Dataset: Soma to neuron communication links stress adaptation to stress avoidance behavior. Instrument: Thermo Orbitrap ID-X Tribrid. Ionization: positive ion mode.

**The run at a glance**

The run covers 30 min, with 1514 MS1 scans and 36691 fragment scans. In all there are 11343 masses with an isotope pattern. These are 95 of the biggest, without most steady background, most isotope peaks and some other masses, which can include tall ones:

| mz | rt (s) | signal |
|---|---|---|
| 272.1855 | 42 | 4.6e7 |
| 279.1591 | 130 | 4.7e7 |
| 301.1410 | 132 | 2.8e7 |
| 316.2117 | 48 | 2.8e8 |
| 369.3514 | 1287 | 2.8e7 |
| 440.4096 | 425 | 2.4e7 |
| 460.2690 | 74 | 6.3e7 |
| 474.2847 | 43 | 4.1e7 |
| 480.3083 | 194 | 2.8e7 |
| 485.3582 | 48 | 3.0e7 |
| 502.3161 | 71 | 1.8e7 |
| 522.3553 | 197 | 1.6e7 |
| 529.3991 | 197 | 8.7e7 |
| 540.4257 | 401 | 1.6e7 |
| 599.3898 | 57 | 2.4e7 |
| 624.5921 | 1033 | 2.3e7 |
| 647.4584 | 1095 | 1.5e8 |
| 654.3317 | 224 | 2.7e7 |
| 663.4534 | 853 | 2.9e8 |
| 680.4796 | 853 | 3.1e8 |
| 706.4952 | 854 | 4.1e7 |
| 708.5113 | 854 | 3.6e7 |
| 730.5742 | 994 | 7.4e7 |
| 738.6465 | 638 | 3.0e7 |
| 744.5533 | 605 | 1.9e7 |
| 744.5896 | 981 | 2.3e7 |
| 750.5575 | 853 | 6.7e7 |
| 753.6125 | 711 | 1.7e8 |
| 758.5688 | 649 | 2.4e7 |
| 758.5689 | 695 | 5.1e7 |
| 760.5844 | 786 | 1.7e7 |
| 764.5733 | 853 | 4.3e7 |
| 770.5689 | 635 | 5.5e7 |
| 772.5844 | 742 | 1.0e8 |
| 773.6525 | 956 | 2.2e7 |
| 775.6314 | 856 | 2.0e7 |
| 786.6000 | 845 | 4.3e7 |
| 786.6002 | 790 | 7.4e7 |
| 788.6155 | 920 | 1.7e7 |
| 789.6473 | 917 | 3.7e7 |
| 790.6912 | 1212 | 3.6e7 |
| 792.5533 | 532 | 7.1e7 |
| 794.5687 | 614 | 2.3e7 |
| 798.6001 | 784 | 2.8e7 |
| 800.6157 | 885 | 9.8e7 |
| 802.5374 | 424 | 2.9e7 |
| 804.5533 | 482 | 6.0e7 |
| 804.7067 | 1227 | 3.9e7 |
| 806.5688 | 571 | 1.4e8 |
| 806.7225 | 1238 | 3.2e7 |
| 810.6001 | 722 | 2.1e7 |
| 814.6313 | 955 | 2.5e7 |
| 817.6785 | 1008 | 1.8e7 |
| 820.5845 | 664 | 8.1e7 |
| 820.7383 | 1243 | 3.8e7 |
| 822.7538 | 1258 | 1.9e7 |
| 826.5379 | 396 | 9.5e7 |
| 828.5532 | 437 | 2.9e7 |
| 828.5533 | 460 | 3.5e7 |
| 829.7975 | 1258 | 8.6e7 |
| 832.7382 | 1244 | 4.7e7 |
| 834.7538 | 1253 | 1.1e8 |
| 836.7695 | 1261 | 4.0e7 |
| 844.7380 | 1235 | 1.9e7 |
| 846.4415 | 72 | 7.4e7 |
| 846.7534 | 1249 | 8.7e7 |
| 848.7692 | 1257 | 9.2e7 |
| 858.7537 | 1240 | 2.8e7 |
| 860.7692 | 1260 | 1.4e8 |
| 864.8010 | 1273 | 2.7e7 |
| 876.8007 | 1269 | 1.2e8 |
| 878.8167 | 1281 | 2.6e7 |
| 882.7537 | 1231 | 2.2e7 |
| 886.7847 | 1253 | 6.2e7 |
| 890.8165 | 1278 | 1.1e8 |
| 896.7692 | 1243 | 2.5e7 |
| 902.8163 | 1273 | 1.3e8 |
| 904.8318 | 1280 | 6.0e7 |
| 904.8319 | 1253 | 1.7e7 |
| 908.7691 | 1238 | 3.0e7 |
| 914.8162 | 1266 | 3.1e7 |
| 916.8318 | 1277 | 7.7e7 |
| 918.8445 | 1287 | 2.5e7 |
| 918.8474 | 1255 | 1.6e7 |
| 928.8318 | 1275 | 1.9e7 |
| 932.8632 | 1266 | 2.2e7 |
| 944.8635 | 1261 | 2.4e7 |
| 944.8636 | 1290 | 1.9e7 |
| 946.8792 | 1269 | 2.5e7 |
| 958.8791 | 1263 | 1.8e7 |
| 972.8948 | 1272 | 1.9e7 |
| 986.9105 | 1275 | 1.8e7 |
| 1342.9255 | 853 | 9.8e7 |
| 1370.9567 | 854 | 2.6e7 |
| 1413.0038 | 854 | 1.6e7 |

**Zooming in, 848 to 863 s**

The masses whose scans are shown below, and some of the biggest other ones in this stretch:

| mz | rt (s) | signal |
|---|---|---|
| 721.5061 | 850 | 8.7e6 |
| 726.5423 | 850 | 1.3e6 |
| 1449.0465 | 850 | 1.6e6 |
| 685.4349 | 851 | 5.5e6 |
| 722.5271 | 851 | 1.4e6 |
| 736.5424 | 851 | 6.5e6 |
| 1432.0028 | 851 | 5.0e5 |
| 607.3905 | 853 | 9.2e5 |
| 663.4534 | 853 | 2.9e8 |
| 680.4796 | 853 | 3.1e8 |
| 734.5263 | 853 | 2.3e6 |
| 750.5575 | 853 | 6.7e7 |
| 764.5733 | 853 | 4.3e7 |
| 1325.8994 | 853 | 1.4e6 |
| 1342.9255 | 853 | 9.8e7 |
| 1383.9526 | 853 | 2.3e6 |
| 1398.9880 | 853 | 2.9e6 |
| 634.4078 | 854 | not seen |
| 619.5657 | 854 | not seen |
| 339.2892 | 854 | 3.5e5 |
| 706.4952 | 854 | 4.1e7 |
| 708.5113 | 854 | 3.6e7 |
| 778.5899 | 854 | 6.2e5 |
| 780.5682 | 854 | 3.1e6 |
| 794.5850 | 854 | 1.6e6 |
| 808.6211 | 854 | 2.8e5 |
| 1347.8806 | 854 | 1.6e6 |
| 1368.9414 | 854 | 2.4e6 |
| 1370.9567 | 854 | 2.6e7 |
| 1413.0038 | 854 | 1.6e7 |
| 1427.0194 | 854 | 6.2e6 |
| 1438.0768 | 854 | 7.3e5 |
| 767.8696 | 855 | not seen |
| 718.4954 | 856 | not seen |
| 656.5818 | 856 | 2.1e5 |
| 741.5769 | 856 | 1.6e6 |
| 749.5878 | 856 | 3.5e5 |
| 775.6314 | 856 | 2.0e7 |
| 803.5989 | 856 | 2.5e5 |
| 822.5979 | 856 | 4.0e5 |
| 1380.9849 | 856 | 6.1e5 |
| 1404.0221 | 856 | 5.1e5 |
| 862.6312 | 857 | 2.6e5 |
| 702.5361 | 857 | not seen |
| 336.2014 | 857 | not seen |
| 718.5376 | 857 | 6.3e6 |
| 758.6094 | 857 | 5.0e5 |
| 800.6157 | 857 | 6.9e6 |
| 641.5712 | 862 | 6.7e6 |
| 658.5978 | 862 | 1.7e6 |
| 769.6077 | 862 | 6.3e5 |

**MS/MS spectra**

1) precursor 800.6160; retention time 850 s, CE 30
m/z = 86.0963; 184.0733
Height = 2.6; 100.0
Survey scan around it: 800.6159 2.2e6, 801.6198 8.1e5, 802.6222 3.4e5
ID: The ion is C45H87NO8P+. Confidence 1.00. Class: Glycerophospholipids.
Peak formulas, by exact mass: 184.0733 C5H15NO4P+

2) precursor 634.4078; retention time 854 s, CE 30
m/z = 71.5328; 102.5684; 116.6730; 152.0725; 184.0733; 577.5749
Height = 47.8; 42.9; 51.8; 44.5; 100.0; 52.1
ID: Ion formula probably C32H61NO9P+. Much of the strong signal is not assigned to this ion.

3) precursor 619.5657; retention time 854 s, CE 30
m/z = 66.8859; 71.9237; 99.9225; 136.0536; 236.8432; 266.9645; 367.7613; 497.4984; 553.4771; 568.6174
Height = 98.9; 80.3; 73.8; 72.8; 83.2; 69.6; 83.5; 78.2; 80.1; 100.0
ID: Reads as inorganic or metal-containing ion. Confidence 0.65.

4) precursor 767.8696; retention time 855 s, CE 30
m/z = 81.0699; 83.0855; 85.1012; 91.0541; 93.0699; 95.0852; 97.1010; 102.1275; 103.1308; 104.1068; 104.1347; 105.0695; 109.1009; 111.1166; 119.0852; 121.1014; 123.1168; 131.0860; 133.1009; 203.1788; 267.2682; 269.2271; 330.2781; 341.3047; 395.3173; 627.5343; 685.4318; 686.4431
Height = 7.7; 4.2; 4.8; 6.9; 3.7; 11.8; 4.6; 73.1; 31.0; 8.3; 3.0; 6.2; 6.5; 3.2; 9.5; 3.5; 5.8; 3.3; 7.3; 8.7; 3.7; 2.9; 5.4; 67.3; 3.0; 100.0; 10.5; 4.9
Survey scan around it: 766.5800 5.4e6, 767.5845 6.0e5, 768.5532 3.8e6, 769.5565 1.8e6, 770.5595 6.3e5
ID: Low-mass fragments fit 133.1009 C10H13+, 123.1168 C9H15+, 119.0852 C9H11+, 109.1009 C8H13+, 105.0695 C8H9+, 104.1068 C5H14NO+, 102.1275 C6H16N+, 95.0852 C7H11+, 91.0541 C7H7+, 81.0699 C6H9+.

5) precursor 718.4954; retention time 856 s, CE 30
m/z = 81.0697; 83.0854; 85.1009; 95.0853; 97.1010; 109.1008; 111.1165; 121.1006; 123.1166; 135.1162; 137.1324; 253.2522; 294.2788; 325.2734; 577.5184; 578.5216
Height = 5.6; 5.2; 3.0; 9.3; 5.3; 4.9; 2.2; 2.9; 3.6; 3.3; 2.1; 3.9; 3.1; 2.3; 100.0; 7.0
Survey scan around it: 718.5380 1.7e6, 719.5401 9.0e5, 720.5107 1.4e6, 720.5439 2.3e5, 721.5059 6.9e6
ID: Low-mass fragments fit 97.1010 C7H13+, 95.0853 C7H11+, 83.0854 C6H11+, 81.0697 C6H9+.

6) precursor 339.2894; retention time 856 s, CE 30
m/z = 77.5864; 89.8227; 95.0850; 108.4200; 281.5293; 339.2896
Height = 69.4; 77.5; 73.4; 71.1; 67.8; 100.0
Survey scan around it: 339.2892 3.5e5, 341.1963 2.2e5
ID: The ion is C21H39O3+. A better scan would help confirm this. Much of the strong signal is not assigned to this ion.

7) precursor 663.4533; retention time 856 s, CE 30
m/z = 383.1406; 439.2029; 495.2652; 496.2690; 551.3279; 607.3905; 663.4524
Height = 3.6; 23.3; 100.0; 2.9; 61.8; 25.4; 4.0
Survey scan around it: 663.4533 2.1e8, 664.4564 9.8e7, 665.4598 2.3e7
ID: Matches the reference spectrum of Tris(2,4-di-tert-butylphenyl)phosphate. Formula C42H63O4P, ion [M+H]+, structure CC(C)(C)c1ccc(OP(=O)(Oc2ccc(C(C)(C)C)cc2C(C)(C)C)Oc2ccc(C(C)(C)C)cc2C(C)(C)C)c(C(C)(C)C)c1.
Peak formulas, by exact mass: 383.1406 C22H24O4P+ | 439.2029 C26H32O4P+ | 495.2652 C30H40O4P+ | 551.3279 C34H48O4P+ | 607.3905 C38H56O4P+ (C4H8 lost) | 663.4524 C42H64O4P+ precursor

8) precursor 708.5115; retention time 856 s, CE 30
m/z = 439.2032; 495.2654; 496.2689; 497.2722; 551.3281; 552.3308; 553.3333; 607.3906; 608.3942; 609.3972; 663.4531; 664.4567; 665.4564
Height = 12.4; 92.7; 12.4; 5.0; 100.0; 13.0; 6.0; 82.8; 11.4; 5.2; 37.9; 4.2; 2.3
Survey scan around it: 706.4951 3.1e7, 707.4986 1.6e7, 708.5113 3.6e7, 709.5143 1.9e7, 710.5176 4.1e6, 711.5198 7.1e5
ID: Tentative formulas, best first: C44H71NO4P+, score 0.33. Neutral losses: C2H7N to 663.4531.

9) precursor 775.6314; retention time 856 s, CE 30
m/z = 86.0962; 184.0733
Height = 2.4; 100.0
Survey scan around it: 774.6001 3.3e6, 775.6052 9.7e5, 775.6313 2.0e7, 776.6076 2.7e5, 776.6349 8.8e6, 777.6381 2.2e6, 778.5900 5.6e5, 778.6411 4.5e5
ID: Likely the lipid SM 38:1;O3 (C43H88N2O7P, [M]+). Confidence 0.85.
Peak formulas, by exact mass: 184.0733 C5H15NO4P+

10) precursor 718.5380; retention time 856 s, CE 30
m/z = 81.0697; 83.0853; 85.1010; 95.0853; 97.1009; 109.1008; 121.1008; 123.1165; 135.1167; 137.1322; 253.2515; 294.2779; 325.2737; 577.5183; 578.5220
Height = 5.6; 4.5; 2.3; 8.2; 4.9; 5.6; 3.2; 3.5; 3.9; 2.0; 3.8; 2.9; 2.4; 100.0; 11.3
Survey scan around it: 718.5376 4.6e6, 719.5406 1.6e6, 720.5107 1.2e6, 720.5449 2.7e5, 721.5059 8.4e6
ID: Lipid: PE 34:1 (C39H76NO8P, [M+H]+).
Peak formulas, by exact mass: 81.0697 C6H9+ | 83.0853 C6H11+ | 95.0853 C7H11+ | 97.1009 C7H13+ | 109.1008 C8H13+ | 577.5183 C37H69O4+

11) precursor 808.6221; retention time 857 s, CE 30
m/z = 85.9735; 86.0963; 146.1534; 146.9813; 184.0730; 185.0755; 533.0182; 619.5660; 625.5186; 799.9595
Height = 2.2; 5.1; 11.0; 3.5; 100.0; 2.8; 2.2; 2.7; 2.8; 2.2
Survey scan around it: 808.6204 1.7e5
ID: Ion formula probably C47H87NO7P+.
Peak formulas, by exact mass: 86.0963 C5H12N+ | 146.1534 C8H20NO+ | 184.0730 C5H15NO4P+

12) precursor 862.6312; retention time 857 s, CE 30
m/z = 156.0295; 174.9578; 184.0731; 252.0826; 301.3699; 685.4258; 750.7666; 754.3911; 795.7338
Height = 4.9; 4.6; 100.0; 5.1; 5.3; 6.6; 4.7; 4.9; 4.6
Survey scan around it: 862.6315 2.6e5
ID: Lipid: PC 42:6 (C50H88NO8P, [M+H]+).
Peak formulas, by exact mass: 156.0295 C6H6NO4+ | 184.0731 C5H15NO4P+

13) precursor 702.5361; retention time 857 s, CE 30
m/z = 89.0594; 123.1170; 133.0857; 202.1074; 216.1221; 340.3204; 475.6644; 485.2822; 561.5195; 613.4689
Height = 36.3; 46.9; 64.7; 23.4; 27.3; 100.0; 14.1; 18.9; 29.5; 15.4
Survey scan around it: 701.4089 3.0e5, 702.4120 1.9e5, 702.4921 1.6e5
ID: Ion formula probably C35H76NO12+. A better scan would help confirm this. Confidence 0.70.
Peak formulas, by exact mass: 89.0594 C4H9O2+ | 123.1170 C9H15+ | 133.0857 C6H13O3+ | 202.1074 C9H16NO4+ | 216.1221 C10H18NO4+ | 340.3204 C21H42NO2+

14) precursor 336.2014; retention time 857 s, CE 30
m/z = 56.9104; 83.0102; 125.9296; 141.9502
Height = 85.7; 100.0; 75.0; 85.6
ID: Ion formula probably C15H30NO7+. Another ion of the same compound would help confirm this. Much of the strong signal is not assigned to this ion.

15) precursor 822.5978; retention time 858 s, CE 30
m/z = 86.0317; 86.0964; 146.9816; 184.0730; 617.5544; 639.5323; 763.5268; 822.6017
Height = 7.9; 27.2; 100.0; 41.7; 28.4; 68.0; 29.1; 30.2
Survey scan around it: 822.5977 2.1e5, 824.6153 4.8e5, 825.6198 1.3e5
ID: Ion formula probably C45H86NNaO8P+.
Peak formulas, by exact mass: 86.0964 C5H12N+ | 146.9816 C2H5NaO4P+ | 822.6017 C45H86NNaO8P+ precursor

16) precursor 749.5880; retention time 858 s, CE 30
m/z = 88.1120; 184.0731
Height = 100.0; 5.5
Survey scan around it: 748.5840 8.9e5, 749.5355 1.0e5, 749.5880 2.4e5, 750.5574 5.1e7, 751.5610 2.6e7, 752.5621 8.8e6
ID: [M+H]+ of PC 33:0, C41H82NO8P. The selected precursor is its M+1 isotope peak. Confidence 0.91.

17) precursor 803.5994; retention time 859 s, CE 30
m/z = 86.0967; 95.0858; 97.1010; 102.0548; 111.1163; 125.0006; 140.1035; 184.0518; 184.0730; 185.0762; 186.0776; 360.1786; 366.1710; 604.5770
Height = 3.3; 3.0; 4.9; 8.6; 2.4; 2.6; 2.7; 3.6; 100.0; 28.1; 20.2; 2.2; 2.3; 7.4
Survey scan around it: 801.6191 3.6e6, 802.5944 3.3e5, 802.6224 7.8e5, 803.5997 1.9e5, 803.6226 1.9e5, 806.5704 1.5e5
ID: Likely the lipid PC 36:2;O (C44H84NO9P, [M+H]+). The selected precursor is its M+1 isotope peak. Confidence 0.87. The spectrum may be mixed.

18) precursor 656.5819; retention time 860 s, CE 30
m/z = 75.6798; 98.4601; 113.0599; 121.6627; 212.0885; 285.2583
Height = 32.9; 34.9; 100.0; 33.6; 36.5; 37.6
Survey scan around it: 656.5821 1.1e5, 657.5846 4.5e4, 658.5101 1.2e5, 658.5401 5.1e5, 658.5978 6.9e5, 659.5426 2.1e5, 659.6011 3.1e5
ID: Ion formula probably C39H78NO6+. Much of the strong signal is not assigned to this ion.

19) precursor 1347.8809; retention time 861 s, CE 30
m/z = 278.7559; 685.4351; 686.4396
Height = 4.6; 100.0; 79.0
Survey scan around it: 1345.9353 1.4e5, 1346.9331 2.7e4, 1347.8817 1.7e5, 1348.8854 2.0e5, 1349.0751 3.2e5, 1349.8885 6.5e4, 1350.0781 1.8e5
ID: Elutes with scan 7, and the two masses fit one molecule, C42H63O4P, as [M+H]+ there and [2M+Na]+ here. So this ion is probably C84H126NaO8P2+.

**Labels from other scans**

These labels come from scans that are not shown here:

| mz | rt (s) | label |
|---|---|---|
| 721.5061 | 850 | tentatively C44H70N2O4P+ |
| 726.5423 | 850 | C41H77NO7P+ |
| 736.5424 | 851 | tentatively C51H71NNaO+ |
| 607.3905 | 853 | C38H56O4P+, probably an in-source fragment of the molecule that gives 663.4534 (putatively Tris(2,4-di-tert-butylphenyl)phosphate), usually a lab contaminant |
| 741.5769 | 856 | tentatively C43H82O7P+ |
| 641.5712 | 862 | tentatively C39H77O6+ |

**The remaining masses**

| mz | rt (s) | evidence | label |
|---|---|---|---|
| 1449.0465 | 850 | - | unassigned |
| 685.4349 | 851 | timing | probably [M+Na]+ of the molecule that gives 663.4534 (putatively Tris(2,4-di-tert-butylphenyl)phosphate), usually a lab contaminant |
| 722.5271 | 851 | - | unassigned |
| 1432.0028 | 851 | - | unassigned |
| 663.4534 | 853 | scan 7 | putatively Tris(2,4-di-tert-butylphenyl)phosphate, C42H63O4P [M+H]+, usually a lab contaminant |
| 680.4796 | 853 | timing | probably [M+NH4]+ of the molecule that gives 663.4534 (putatively Tris(2,4-di-tert-butylphenyl)phosphate), usually a lab contaminant |
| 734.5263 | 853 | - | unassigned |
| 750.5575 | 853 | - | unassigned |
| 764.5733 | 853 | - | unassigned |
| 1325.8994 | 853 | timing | probably [2M+H]+ of the molecule that gives 663.4534 (putatively Tris(2,4-di-tert-butylphenyl)phosphate), usually a lab contaminant |
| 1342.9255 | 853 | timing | probably [2M+NH4]+ of the molecule that gives 663.4534 (putatively Tris(2,4-di-tert-butylphenyl)phosphate), usually a lab contaminant |
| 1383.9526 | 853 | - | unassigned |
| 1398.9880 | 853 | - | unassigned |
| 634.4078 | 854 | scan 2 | tentatively C32H61NO9P+ (the spectrum may be mixed) (not in the survey scan, so doubtful) |
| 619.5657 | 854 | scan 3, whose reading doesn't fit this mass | unassigned |
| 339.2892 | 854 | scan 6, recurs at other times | probably C21H39O3+ (the spectrum may be mixed) (perhaps background, or a peak's tail) |
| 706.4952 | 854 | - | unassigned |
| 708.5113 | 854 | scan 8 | unassigned |
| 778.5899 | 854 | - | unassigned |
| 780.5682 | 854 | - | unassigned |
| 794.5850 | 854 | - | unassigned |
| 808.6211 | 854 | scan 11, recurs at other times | tentatively C47H87NO7P+ (perhaps background, or a peak's tail) |
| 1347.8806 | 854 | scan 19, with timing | probably [2M+Na]+ of the molecule that gives 663.4534 (putatively Tris(2,4-di-tert-butylphenyl)phosphate), usually a lab contaminant |
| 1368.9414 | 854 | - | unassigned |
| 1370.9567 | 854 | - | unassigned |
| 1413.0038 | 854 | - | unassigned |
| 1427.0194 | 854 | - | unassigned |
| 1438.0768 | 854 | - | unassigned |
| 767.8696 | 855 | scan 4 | unassigned |
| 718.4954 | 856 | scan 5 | unassigned |
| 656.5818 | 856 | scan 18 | tentatively C39H78NO6+ (the spectrum may be mixed) |
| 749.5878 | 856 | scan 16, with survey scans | probably an isotope peak of 748.5842 |
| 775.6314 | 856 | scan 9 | likely SM 38:1;O3, C43H88N2O7P [M]+ |
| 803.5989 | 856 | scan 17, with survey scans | probably an isotope peak of 802.5959 |
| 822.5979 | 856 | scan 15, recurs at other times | tentatively C45H86NNaO8P+ (perhaps background, or a peak's tail) |
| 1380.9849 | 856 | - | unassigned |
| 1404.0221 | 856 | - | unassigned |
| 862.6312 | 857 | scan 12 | PC 42:6, C50H88NO8P [M+H]+ |
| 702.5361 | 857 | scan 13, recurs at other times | tentatively C35H76NO12+ (not in the survey scan, so doubtful) (perhaps background, or a peak's tail) |
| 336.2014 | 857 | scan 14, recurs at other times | tentatively C15H30NO7+ (the spectrum may be mixed) (not in the survey scan, so doubtful) (perhaps background, or a peak's tail) |
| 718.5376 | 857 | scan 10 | PE 34:1, C39H76NO8P [M+H]+ |
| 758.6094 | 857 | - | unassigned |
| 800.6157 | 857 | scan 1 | C45H87NO8P+ |
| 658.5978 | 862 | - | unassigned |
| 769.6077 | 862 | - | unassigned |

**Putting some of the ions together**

- At 853 s, 7 masses probably come from one molecule, putatively Tris(2,4-di-tert-butylphenyl)phosphate (C42H63O4P), usually a lab contaminant: 663.4534 [M+H]+, 685.4349 [M+Na]+, 680.4796 [M+NH4]+, 1325.8994 [2M+H]+, 1347.8806 [2M+Na]+, 1342.9255 [2M+NH4]+ and 607.3905 fragment.